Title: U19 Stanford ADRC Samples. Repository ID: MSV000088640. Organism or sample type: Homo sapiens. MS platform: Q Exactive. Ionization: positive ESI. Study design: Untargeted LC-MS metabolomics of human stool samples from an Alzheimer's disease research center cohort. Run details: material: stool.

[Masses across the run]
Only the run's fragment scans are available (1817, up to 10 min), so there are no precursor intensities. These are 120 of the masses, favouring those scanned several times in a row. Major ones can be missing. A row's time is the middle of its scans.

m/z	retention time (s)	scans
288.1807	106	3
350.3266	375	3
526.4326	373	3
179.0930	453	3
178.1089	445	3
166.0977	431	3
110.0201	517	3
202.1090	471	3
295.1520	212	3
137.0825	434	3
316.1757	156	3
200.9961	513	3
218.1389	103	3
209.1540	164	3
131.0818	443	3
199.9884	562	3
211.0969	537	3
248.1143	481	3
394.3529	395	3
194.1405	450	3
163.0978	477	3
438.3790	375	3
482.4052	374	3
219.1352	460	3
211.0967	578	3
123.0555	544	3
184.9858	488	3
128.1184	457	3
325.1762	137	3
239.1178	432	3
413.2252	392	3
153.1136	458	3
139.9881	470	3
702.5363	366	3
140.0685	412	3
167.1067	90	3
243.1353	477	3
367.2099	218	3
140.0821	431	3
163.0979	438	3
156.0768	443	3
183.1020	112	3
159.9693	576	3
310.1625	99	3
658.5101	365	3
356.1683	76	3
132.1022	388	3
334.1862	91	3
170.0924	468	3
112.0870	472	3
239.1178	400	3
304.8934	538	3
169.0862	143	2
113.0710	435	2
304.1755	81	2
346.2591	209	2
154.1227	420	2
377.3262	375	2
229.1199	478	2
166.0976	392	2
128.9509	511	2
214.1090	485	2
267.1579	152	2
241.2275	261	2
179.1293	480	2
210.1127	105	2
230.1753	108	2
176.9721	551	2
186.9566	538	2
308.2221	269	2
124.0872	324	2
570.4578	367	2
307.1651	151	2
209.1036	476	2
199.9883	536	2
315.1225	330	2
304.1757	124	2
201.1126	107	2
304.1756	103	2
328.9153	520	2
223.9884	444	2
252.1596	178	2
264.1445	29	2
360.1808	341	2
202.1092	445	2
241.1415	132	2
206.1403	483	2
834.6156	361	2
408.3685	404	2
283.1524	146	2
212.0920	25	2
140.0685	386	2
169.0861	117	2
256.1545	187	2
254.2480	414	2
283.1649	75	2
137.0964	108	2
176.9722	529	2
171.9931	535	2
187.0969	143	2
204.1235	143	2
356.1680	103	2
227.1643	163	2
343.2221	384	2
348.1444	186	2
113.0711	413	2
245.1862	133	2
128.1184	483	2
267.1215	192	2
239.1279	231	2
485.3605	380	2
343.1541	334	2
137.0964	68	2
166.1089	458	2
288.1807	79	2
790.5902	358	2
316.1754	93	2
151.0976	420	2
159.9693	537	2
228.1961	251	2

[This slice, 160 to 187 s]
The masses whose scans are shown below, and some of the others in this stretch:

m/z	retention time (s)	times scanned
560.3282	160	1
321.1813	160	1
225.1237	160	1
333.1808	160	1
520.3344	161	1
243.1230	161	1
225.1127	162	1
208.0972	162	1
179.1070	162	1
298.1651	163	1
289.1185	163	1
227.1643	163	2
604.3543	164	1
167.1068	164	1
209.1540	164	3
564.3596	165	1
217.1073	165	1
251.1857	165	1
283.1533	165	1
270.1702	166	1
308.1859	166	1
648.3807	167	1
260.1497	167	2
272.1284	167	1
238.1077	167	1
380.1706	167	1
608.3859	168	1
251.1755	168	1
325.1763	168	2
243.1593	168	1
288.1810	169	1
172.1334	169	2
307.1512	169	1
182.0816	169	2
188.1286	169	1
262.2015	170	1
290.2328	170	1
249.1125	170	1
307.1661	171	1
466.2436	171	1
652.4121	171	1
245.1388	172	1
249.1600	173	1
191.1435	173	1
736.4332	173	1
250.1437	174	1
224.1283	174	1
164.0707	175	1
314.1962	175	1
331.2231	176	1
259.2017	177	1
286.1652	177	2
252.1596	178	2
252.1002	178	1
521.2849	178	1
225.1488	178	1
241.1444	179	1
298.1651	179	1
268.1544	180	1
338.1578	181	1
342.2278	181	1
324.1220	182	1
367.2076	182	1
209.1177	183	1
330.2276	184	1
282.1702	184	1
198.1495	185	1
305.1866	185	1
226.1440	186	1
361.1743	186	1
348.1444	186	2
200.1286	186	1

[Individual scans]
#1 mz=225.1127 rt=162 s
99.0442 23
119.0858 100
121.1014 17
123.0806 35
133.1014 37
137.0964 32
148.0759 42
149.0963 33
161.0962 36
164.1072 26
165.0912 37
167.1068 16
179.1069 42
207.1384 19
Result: Ion formula C12H17O4+; adduct and structure open.
Assigned peaks:
- 99.0442 = C5H7O2+ loss of C7H10O2
- 119.0858 = C9H11+ loss of C3H6O4
- 121.1014 = C9H13+ loss of C3H4O4
- 123.0806 = C8H11O+ loss of C4H6O3
- 133.1014 = C10H13+ loss of C2H4O4
- 137.0964 = C9H13O+ loss of C3H4O3
- 149.0963 = C10H13O+ loss of C2H4O3
- 161.0962 = C11H13O+ loss of CH2O2 + H2O
- 165.0912 = C10H13O2+ loss of C2H4O2
- 167.1068 = C10H15O2+ loss of C2H2O2
- 179.1069 = C11H15O2+ loss of CH2O2

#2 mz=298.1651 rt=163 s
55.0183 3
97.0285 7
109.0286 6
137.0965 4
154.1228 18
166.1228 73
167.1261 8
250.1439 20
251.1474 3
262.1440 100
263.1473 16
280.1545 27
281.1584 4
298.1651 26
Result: Ion formula C15H24NO5+; adduct and structure open.
Assigned peaks:
- 97.0285 = C5H5O2+
- 109.0286 = C6H5O2+ loss of C9H19NO3
- 154.1228 = C9H16NO+ loss of C6H8O4
- 166.1228 = C10H16NO+ loss of C5H8O4
- 250.1439 = C14H20NO3+ loss of CH4O2
- 262.1440 = C15H20NO3+ loss of 2 H2O
- 280.1545 = C15H22NO4+ loss of H2O
- 298.1651 = precursor

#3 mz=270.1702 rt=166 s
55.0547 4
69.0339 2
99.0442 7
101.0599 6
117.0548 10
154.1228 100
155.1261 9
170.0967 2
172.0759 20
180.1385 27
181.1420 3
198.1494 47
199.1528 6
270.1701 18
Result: C14H24NO4+; most likely C14H23NO4 as [M+H]+. No structure assigned.
Assigned peaks:
- 55.0547 = C4H7+
- 99.0442 = C5H7O2+ loss of C9H17NO2
- 101.0599 = C5H9O2+ loss of C9H15NO2
- 117.0548 = C5H9O3+ loss of C9H15NO
- 154.1228 = C9H16NO+ loss of C5H8O3
- 172.0759 = C11H10NO+
- 180.1385 = C11H18NO+ loss of C3H6O3
- 198.1494 = C11H20NO2+ loss of C3H4O2
- 270.1701 = precursor

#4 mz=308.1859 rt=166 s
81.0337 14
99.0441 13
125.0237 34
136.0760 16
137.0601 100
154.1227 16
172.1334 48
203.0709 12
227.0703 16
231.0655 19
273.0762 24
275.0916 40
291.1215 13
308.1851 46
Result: Ion formula C17H26NO4+; adduct and structure open.
Assigned peaks:
- 81.0337 = C5H5O+
- 99.0441 = C5H7O2+
- 125.0237 = C6H5O3+ loss of C11H21NO
- 136.0760 = C8H10NO+ loss of C9H16O3
- 137.0601 = C8H9O2+ loss of C9H17NO2
- 154.1227 = C9H16NO+ loss of C8H10O3
- 172.1334 = C9H18NO2+ loss of C8H8O2
- 308.1851 = precursor
Possible structures for C17H25NO4 [M+H]+ (probability):
- Ibopamine, CNCCc1ccc(OC(=O)C(C)C)c(OC(=O)C(C)C)c1 0.07
- COc1cc(CNC(=O)CCCCC=CC(C)O)ccc1O 0.06
- something else 0.87

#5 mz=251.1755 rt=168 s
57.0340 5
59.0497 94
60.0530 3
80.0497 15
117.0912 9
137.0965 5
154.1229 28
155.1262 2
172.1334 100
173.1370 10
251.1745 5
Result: C14H23N2O2+; most likely C14H22N2O2 as [M+H]+. No structure assigned.
Assigned peaks:
- 57.0340 = C3H5O+ loss of C11H18N2O
- 59.0497 = C3H7O+ loss of C11H16N2O
- 80.0497 = C5H6N+ loss of C9H17NO2
- 117.0912 = C6H13O2+ loss of C8H10N2
- 137.0965 = C9H13O+ loss of C5H10N2O
- 154.1229 = C9H16NO+ loss of C5H7NO
- 172.1334 = C9H18NO2+ loss of C5H5N
- 251.1745 = precursor

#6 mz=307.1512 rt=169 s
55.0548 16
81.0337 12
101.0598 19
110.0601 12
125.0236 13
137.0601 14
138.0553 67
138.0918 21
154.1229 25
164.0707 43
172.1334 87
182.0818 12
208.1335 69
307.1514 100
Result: Tentative composition C15H24NaO5+. This scan alone may not settle the call. Some main peaks are unassigned, so the spectrum may be mixed.

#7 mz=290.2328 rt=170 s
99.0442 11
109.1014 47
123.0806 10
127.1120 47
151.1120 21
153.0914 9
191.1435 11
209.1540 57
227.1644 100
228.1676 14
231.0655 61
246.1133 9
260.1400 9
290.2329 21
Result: C15H32NO4+; most likely C15H28O4 as [M+NH4]+. No structure assigned.
Assigned peaks:
- 99.0442 = C5H7O2+
- 109.1014 = C8H13+
- 123.0806 = C8H11O+
- 127.1120 = C8H15O+ loss of C7H17NO3
- 151.1120 = C10H15O+
- 153.0914 = C9H13O2+
- 191.1435 = C13H19O+
- 209.1540 = C13H21O2+
- 227.1644 = C13H23O3+
- 290.2329 = precursor

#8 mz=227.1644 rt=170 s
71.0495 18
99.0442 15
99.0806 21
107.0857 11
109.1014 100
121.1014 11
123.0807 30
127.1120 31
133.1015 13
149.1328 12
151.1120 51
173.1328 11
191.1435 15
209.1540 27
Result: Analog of 7-methylidene-10-oxo-4-propan-2-ylundec-5-enoic acid (C=C(C=CC(CCC(=O)O)C(C)C)CCC(C)=O); mass difference -26.0157, -C2H2. So [M+H]+ of C13H22O3. The scaffold is a hypothesis.
Assigned peaks:
- 71.0495 = C4H7O+ loss of C9H16O2
- 99.0442 = C5H7O2+ loss of C8H16O
- 107.0857 = C8H11+ loss of C5H12O3
- 109.1014 = C8H13+ loss of C5H10O3
- 121.1014 = C9H13+ loss of C4H10O3
- 123.0807 = C8H11O+ loss of C5H12O2
- 127.1120 = C8H15O+ loss of C5H8O2
- 133.1015 = C10H13+
- 149.1328 = C11H17+ loss of C2H6O3
- 151.1120 = C10H15O+ loss of C3H8O2
- 173.1328 = C13H17+ loss of 3 H2O
- 191.1435 = C13H19O+ loss of 2 H2O
- 209.1540 = C13H21O2+ loss of H2O

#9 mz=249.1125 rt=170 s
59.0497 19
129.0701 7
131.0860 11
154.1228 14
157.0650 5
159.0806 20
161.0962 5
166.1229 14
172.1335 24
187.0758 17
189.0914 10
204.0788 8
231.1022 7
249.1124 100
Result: Ion formula C14H17O4+; adduct and structure open.
Assigned peaks:
- 59.0497 = C3H7O+ loss of C11H10O3
- 129.0701 = C10H9+ loss of C4H8O4
- 131.0860 = C10H11+ loss of C4H6O4
- 157.0650 = C11H9O+ loss of C3H8O3
- 159.0806 = C11H11O+ loss of C3H6O3
- 161.0962 = C11H13O+ loss of C3H4O3
- 187.0758 = C12H11O2+ loss of C2H6O2
- 189.0914 = C12H13O2+ loss of C2H4O2
- 204.0788 = C12H12O3+•
- 231.1022 = C14H15O3+ loss of H2O
- 249.1124 = precursor

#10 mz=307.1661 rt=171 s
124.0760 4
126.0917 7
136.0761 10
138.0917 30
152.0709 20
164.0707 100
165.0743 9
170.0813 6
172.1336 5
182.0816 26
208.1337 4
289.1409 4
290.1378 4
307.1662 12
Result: Ion formula C16H23N2O4+; adduct and structure open.
Assigned peaks:
- 124.0760 = C7H10NO+ loss of C9H13NO3
- 126.0917 = C7H12NO+ loss of C9H11NO3
- 136.0761 = C8H10NO+ loss of C8H13NO3
- 138.0917 = C8H12NO+ loss of C8H11NO3
- 152.0709 = C8H10NO2+ loss of C8H13NO2
- 164.0707 = C9H10NO2+ loss of C7H13NO2
- 170.0813 = C8H12NO3+ loss of C8H11NO
- 172.1336 = C9H18NO2+ loss of C7H5NO2
- 182.0816 = C9H12NO3+ loss of C7H11NO
- 307.1662 = precursor

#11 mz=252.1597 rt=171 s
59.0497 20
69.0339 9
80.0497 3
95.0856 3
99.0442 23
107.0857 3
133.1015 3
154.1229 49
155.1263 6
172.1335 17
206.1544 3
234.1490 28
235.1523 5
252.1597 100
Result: C14H22NO3+; most likely C14H21NO3 as [M+H]+. No structure assigned.
Assigned peaks:
- 59.0497 = C3H7O+ loss of C11H15NO2
- 69.0339 = C4H5O+ loss of C10H17NO2
- 80.0497 = C5H6N+ loss of C9H16O3
- 95.0856 = C7H11+ loss of C7H11NO3
- 99.0442 = C5H7O2+ loss of C9H15NO
- 107.0857 = C8H11+ loss of C6H11NO3
- 133.1015 = C10H13+ loss of C4H9NO3
- 154.1229 = C9H16NO+ loss of C5H6O2
- 172.1335 = C9H18NO2+ loss of C5H4O
- 206.1544 = C13H20NO+ loss of CH2O2
- 234.1490 = C14H20NO2+ loss of H2O
- 252.1597 = precursor
Possible structures for C14H21NO3 [M+H]+ (probability):
- 2-[1-[(pent-4-ynoylamino)methyl]cyclohexyl]acetic acid, C#CCCC(=O)NCC1(CC(=O)O)CCCCC1 0.42
- CC(=O)CCC(=O)C12CCCC1C(C(C)C)=NO2 0.03
- something else 0.55

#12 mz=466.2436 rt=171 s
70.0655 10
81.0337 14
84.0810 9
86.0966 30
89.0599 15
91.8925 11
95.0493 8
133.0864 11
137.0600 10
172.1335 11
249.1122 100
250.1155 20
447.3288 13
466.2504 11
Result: Tentative composition C24H36NO8+. This scan alone may not settle the call.
Assigned peaks:
- 81.0337 = C5H5O+
- 89.0599 = C4H9O2+
- 95.0493 = C6H7O+
- 133.0864 = C6H13O3+
- 137.0600 = C8H9O2+
- 172.1335 = C9H18NO2+
- 249.1122 = C14H17O4+

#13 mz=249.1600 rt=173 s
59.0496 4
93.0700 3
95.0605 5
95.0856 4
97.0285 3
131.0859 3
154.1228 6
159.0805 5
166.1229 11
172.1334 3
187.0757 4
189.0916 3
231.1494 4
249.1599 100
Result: Tentative composition C14H21N2O2+.
Assigned peaks:
- 59.0496 = C3H7O+ loss of C11H14N2O
- 93.0700 = C7H9+ loss of C7H12N2O2
- 95.0605 = C5H7N2+ loss of C9H14O2
- 95.0856 = C7H11+ loss of C7H10N2O2
- 97.0285 = C5H5O2+ loss of C9H16N2
- 131.0859 = C10H11+ loss of C4H10N2O2
- 154.1228 = C9H16NO+ loss of C5H5NO
- 159.0805 = C11H11O+ loss of C3H10N2O
- 166.1229 = C10H16NO+ loss of C4H5NO
- 172.1334 = C9H18NO2+ loss of C5H3N
- 189.0916 = C12H13O2+ loss of C2H8N2
- 231.1494 = C14H19N2O+ loss of H2O
- 249.1599 = precursor

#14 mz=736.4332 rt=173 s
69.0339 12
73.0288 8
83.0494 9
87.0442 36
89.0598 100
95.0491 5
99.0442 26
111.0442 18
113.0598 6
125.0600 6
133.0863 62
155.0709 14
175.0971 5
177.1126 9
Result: C32H66NO17+; most likely C32H62O17 as [M+NH4]+. No structure assigned.
Assigned peaks:
- 69.0339 = C4H5O+
- 73.0288 = C3H5O2+
- 83.0494 = C5H7O+
- 87.0442 = C4H7O2+
- 89.0598 = C4H9O2+
- 95.0491 = C6H7O+
- 99.0442 = C5H7O2+
- 111.0442 = C6H7O2+
- 113.0598 = C6H9O2+
- 125.0600 = C7H9O2+
- 133.0863 = C6H13O3+
- 155.0709 = C8H11O3+
- 175.0971 = C8H15O4+
- 177.1126 = C8H17O4+
Possible structures for C32H62O17 [M+NH4]+ (probability):
- OCCOCCOCCOCCOCCOCCOCCOC1COC2C(OCCOCCOCCOCCOCCOCCO)COC12 (in silico) 0.12
- something else 0.88

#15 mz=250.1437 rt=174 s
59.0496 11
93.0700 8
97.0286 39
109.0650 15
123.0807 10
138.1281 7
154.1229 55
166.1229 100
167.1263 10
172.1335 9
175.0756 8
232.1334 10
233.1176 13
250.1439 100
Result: Ion formula C14H20NO3+; adduct and structure open.
Assigned peaks:
- 59.0496 = C3H7O+ loss of C11H13NO2
- 93.0700 = C7H9+ loss of C7H11NO3
- 97.0286 = C5H5O2+ loss of C9H15NO
- 109.0650 = C7H9O+ loss of C7H11NO2
- 123.0807 = C8H11O+ loss of C6H9NO2
- 138.1281 = C9H16N+ loss of C5H4O3
- 154.1229 = C9H16NO+ loss of C5H4O2
- 166.1229 = C10H16NO+ loss of C4H4O2
- 175.0756 = C11H11O2+ loss of C3H9NO
- 232.1334 = C14H18NO2+ loss of H2O
- 233.1176 = C14H17O3+ loss of NH3
- 250.1439 = precursor

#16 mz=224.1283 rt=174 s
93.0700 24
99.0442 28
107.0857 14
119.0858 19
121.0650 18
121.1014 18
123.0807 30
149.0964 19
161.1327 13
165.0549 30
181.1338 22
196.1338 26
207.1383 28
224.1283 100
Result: Ion formula C12H18NO3+; adduct and structure open.
Assigned peaks:
- 93.0700 = C7H9+ loss of C5H9NO3
- 99.0442 = C5H7O2+ loss of C7H11NO
- 107.0857 = C8H11+ loss of C4H7NO3
- 119.0858 = C9H11+ loss of C3H7NO3
- 121.0650 = C8H9O+ loss of C4H9NO2
- 121.1014 = C9H13+ loss of C3H5NO3
- 123.0807 = C8H11O+ loss of C4H7NO2
- 149.0964 = C10H13O+ loss of C2H5NO2
- 165.0549 = C9H9O3+ loss of C3H9N
- 196.1338 = C11H18NO2+ loss of CO
- 224.1283 = precursor

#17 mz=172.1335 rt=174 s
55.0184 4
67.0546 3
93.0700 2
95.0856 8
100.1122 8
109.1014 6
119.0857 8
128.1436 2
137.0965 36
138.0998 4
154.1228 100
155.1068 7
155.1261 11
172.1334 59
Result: [M+H]+, C9H17NO2, NCC1(CC(=O)O)CCCCC1, gabapentin [level 2].
Assigned peaks:
- 55.0184 = C3H3O+ loss of C6H15NO
- 67.0546 = C5H7+ loss of C4H11NO2
- 93.0700 = C7H9+
- 95.0856 = C7H11+ loss of C2H7NO2
- 109.1014 = C8H13+ loss of CH5NO2
- 119.0857 = C9H11+ loss of 2 H2O + NH3
- 137.0965 = C9H13O+ loss of H2O + NH3
- 154.1228 = C9H16NO+ loss of H2O
- 155.1068 = C9H15O2+ loss of NH3
- 172.1334 = precursor

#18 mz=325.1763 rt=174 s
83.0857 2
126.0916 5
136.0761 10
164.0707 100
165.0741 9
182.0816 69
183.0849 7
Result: Tentative composition C16H25N2O5+. This ion alone may not settle the call.
Assigned peaks:
- 126.0916 = C7H12NO+ loss of C9H13NO4
- 136.0761 = C8H10NO+ loss of C8H15NO4
- 164.0707 = C9H10NO2+ loss of C7H15NO3
- 182.0816 = C9H12NO3+ loss of C7H13NO2

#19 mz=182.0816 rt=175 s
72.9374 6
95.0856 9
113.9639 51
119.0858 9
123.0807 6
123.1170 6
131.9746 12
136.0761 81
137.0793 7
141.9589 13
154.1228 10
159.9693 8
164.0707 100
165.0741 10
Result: C9H12NO3+; most likely C9H11NO3 as [M+H]+. No structure assigned.
Assigned peaks:
- 95.0856 = C7H11+ loss of C2HNO3
- 123.0807 = C8H11O+ loss of CHNO2
- 136.0761 = C8H10NO+ loss of CH2O2
- 164.0707 = C9H10NO2+ loss of H2O

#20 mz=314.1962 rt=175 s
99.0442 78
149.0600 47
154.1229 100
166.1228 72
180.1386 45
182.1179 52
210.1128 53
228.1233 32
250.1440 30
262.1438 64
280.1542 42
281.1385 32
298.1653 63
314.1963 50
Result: Tentative composition C16H28NO5+.
Assigned peaks:
- 99.0442 = C5H7O2+
- 149.0600 = C9H9O2+
- 154.1229 = C9H16NO+ loss of C7H12O4
- 166.1228 = C10H16NO+ loss of C6H12O4
- 180.1386 = C11H18NO+ loss of C5H10O4
- 182.1179 = C10H16NO2+ loss of C6H12O3
- 210.1128 = C11H16NO3+ loss of C5H12O2
- 228.1233 = C11H18NO4+ loss of C5H10O
- 250.1440 = C14H20NO3+
- 262.1438 = C15H20NO3+
- 280.1542 = C15H22NO4+
- 298.1653 = C15H24NO5+ loss of CH4
- 314.1963 = precursor

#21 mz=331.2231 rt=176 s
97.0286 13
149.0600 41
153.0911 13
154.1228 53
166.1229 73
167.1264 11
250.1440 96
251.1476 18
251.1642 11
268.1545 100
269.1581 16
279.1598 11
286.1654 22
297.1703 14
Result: Tentative composition C16H31N2O5+. This ion alone may not settle the call.
Assigned peaks:
- 97.0286 = C5H5O2+
- 149.0600 = C9H9O2+
- 153.0911 = C9H13O2+ loss of C7H18N2O3
- 154.1228 = C9H16NO+ loss of C7H15NO4
- 166.1229 = C10H16NO+ loss of C6H15NO4
- 250.1440 = C14H20NO3+
- 251.1642 = C15H23O3+
- 268.1545 = C14H22NO4+
- 286.1654 = C14H24NO5+ loss of C2H7N

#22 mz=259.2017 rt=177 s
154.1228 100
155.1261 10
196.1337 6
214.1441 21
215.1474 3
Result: Tentative composition C13H27N2O3+.
Assigned peaks:
- 154.1228 = C9H16NO+ loss of C4H11NO2
- 196.1337 = C11H18NO2+
- 214.1441 = C11H20NO3+ loss of C2H7N
Possible structures for C13H23NO3 [M+NH4]+ (probability):
- 2-[1-[(butanoylamino)methyl]cyclohexyl]acetic acid, CCCC(=O)NCC1(CC(=O)O)CCCCC1 0.49
- 2-[1-[(2-methylpropanoylamino)methyl]cyclohexyl]acetic acid, CC(C)C(=O)NCC1(CC(=O)O)CCCCC1 0.03
- something else 0.48

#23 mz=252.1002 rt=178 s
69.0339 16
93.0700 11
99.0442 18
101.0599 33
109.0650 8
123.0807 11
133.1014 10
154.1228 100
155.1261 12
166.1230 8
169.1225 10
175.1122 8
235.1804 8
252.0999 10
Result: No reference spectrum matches. No confident formula. Precursor loses H3PO4 to 154.1228. Small ions: 169.1225 C10H17O2+, 154.1228 C9H16NO+, 133.1014 C10H13+, 123.0807 C8H11O+, 109.0650 C7H9O+, 101.0599 C5H9O2+, 99.0442 C5H7O2+, 93.0700 C7H9+, 69.0339 C4H5O+.

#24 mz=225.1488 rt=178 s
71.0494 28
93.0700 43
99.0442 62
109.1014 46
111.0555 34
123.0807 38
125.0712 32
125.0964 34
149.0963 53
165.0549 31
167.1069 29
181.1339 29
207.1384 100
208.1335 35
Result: Ion formula C13H21O3+; adduct and structure open.
Assigned peaks:
- 71.0494 = C4H7O+ loss of C9H14O2
- 93.0700 = C7H9+ loss of C6H12O3
- 99.0442 = C5H7O2+ loss of C8H14O
- 109.1014 = C8H13+ loss of C5H8O3
- 123.0807 = C8H11O+ loss of C5H10O2
- 125.0964 = C8H13O+ loss of C5H8O2
- 149.0963 = C10H13O+ loss of C3H8O2
- 167.1069 = C10H15O2+ loss of C3H6O
- 207.1384 = C13H19O2+ loss of H2O

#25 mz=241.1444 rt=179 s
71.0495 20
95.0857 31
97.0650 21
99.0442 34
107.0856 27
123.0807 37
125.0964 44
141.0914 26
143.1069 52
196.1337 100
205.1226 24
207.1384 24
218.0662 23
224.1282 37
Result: C13H21O4+; most likely C13H20O4 as [M+H]+. No structure assigned. This scan alone may not settle the call.
Assigned peaks:
- 71.0495 = C4H7O+ loss of C9H14O3
- 95.0857 = C7H11+ loss of C6H10O4
- 97.0650 = C6H9O+ loss of C7H12O3
- 99.0442 = C5H7O2+ loss of C8H14O2
- 107.0856 = C8H11+ loss of C5H10O4
- 123.0807 = C8H11O+ loss of C5H10O3
- 125.0964 = C8H13O+ loss of C5H8O3
- 141.0914 = C8H13O2+ loss of C5H8O2
- 143.1069 = C8H15O2+ loss of C5H6O2
- 205.1226 = C13H17O2+ loss of 2 H2O

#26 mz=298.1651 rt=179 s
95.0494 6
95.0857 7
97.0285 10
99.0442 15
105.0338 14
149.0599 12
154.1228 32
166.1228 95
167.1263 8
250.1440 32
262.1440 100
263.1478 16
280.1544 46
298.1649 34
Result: Ion formula C15H24NO5+; adduct and structure open.
Assigned peaks:
- 95.0494 = C6H7O+
- 95.0857 = C7H11+
- 97.0285 = C5H5O2+
- 99.0442 = C5H7O2+ loss of C10H17NO3
- 105.0338 = C7H5O+ loss of C8H19NO4
- 149.0599 = C9H9O2+ loss of C6H15NO3
- 154.1228 = C9H16NO+ loss of C6H8O4
- 166.1228 = C10H16NO+ loss of C5H8O4
- 250.1440 = C14H20NO3+ loss of CH4O2
- 262.1440 = C15H20NO3+ loss of 2 H2O
- 280.1544 = C15H22NO4+ loss of H2O
- 298.1649 = precursor

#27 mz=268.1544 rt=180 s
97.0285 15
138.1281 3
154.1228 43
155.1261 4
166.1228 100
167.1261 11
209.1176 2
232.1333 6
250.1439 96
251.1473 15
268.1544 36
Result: Ion formula C14H22NO4+; adduct and structure open.
Assigned peaks:
- 97.0285 = C5H5O2+ loss of C9H17NO2
- 154.1228 = C9H16NO+ loss of C5H6O3
- 166.1228 = C10H16NO+ loss of C4H6O3
- 232.1333 = C14H18NO2+ loss of 2 H2O
- 250.1439 = C14H20NO3+ loss of H2O
- 268.1544 = precursor

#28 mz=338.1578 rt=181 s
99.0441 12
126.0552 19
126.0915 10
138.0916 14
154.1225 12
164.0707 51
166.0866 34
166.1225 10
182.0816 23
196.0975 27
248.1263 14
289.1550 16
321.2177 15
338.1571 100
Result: Tentative composition C15H25NNaO6+. This ion alone may not settle the call.
Assigned peaks:
- 99.0441 = C5H7O2+
- 126.0552 = C6H8NO2+
- 126.0915 = C7H12NO+
- 138.0916 = C8H12NO+
- 154.1225 = C9H16NO+ loss of C6H9NaO5
- 164.0707 = C9H10NO2+
- 166.0866 = C9H12NO2+ loss of C6H13NaO4
- 166.1225 = C10H16NO+ loss of C5H9NaO5
- 182.0816 = C9H12NO3+ loss of C6H13NaO3
- 196.0975 = C10H14NO3+ loss of C5H11NaO3
- 248.1263 = C12H19NNaO3+ loss of C3H6O3
- 338.1571 = precursor

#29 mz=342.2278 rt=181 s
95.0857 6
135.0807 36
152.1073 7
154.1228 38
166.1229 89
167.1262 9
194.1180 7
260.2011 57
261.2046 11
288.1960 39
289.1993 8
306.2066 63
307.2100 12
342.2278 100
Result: C18H32NO5+; most likely C18H31NO5 as [M+H]+. No structure assigned.
Assigned peaks:
- 95.0857 = C7H11+
- 135.0807 = C9H11O+
- 152.1073 = C9H14NO+ loss of C9H18O4
- 154.1228 = C9H16NO+ loss of C9H16O4
- 166.1229 = C10H16NO+ loss of C8H16O4
- 194.1180 = C11H16NO2+ loss of C7H16O3
- 260.2011 = C17H26NO+
- 288.1960 = C18H26NO2+ loss of 3 H2O
- 306.2066 = C18H28NO3+ loss of 2 H2O
- 342.2278 = precursor

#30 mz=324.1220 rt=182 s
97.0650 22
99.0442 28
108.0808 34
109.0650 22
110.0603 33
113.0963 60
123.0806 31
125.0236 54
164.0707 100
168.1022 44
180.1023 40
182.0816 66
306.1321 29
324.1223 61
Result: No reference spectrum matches. Tentative formulas, best first: C19H18NO4+, score 0.12. Small ions: 125.0236 C6H5O3+, 123.0806 C8H11O+, 113.0963 C7H13O+, 110.0603 C6H8NO+, 109.0650 C7H9O+, 108.0808 C7H10N+, 99.0442 C5H7O2+, 97.0650 C6H9O+.

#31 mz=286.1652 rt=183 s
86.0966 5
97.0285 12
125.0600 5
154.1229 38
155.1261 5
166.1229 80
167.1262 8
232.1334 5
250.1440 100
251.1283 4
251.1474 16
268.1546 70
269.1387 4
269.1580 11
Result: C14H24NO5+; most likely C14H23NO5 as [M+H]+. No structure assigned.
Assigned peaks:
- 86.0966 = C5H12N+
- 97.0285 = C5H5O2+ loss of C9H19NO3
- 125.0600 = C7H9O2+ loss of C7H15NO3
- 154.1229 = C9H16NO+ loss of C5H8O4
- 166.1229 = C10H16NO+ loss of C4H8O4
- 232.1334 = C14H18NO2+ loss of 3 H2O
- 250.1440 = C14H20NO3+ loss of 2 H2O
- 268.1546 = C14H22NO4+ loss of H2O
- 269.1387 = C14H21O5+ loss of NH3

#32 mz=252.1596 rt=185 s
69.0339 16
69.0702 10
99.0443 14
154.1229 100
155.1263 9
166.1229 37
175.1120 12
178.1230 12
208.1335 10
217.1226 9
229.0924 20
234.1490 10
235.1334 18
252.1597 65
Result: Ion formula C14H22NO3+; adduct and structure open.
Assigned peaks:
- 69.0339 = C4H5O+ loss of C10H17NO2
- 69.0702 = C5H9+ loss of C9H13NO3
- 99.0443 = C5H7O2+ loss of C9H15NO
- 154.1229 = C9H16NO+ loss of C5H6O2
- 166.1229 = C10H16NO+ loss of C4H6O2
- 175.1120 = C12H15O+ loss of C2H7NO2
- 178.1230 = C11H16NO+ loss of C3H6O2
- 208.1335 = C12H18NO2+ loss of C2H4O
- 217.1226 = C14H17O2+ loss of H2O + NH3
- 234.1490 = C14H20NO2+ loss of H2O
- 235.1334 = C14H19O3+ loss of NH3
- 252.1597 = precursor

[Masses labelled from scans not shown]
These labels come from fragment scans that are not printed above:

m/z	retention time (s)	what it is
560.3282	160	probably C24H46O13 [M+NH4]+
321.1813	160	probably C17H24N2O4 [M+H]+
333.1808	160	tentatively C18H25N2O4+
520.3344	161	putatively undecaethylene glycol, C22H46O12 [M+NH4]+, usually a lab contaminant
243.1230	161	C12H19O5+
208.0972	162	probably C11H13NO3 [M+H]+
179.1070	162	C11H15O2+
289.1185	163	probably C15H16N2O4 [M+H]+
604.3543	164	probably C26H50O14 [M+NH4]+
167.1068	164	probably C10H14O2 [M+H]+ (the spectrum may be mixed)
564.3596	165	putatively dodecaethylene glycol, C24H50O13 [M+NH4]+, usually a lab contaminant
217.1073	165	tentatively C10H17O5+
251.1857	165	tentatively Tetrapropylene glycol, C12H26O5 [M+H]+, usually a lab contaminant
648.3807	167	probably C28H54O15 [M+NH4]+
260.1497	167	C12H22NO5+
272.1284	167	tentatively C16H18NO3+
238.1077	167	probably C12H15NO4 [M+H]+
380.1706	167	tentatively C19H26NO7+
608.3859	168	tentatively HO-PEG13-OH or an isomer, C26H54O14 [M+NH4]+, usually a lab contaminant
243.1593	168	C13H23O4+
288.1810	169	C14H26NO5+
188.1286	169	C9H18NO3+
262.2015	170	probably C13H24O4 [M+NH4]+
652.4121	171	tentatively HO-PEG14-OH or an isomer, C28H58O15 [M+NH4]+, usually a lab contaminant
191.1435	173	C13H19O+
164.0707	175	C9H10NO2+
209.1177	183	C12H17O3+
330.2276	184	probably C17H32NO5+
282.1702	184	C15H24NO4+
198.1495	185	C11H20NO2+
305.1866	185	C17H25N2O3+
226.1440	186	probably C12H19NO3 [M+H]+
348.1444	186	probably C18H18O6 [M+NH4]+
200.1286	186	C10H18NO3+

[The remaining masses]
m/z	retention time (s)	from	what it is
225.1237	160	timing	probably [M+NH4]+ of the molecule that gives 208.0972 (C11H13NO3)
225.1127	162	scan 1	C12H17O4+
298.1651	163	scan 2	C15H24NO5+
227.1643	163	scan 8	probably C13H22O3 [M+H]+
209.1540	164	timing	probably [M+H-H2O]+ of the molecule that gives 227.1643 (C13H22O3)
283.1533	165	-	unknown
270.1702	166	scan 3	probably C14H23NO4 [M+H]+
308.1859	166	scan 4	C17H26NO4+
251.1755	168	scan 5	probably C14H22N2O2 [M+H]+
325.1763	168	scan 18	tentatively C16H25N2O5+
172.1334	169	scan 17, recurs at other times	putatively gabapentin, C9H17NO2 [M+H]+ (perhaps background, or a peak's tail)
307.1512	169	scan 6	tentatively C15H24NaO5+ (the spectrum may be mixed)
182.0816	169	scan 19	probably C9H11NO3 [M+H]+
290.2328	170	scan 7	probably C15H28O4 [M+NH4]+
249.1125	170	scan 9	C14H17O4+
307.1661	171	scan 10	C16H23N2O4+
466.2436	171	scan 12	tentatively C24H36NO8+
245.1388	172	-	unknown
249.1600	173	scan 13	tentatively C14H21N2O2+
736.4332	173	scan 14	probably C32H62O17 [M+NH4]+
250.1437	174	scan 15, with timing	probably [M+H-2H2O]+ of the molecule that gives 286.1652 (C14H23NO5)
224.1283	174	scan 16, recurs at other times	C12H18NO3+ (perhaps background, or a peak's tail)
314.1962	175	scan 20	tentatively C16H28NO5+
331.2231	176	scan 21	tentatively C16H31N2O5+
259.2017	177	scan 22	tentatively C13H27N2O3+
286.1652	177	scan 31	probably C14H23NO5 [M+H]+
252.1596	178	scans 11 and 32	probably C14H21NO3 [M+H]+
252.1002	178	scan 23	unknown
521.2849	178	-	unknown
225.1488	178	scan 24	C13H21O3+
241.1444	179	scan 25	probably C13H20O4 [M+H]+
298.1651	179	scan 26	C15H24NO5+
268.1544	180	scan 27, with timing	probably [M+H-H2O]+ of the molecule that gives 286.1652 (C14H23NO5)
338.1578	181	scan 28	tentatively C15H25NNaO6+
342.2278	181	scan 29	probably C18H31NO5 [M+H]+
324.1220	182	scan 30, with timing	probably [M+K]+ of the molecule that gives 286.1652 (C14H23NO5)
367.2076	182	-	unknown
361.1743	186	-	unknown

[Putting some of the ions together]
- At 162 s, 2 masses probably come from one molecule, C11H13NO3: 208.0972 [M+H]+ and 225.1237 [M+NH4]+.
- At 163 s, 2 masses probably come from one molecule, C13H22O3: 227.1643 [M+H]+ and 209.1540 [M+H-H2O]+.
- At 177 s, 4 masses probably come from one molecule, C14H23NO5: 286.1652 [M+H]+, 324.1220 [M+K]+, 268.1544 [M+H-H2O]+ and 250.1437 [M+H-2H2O]+.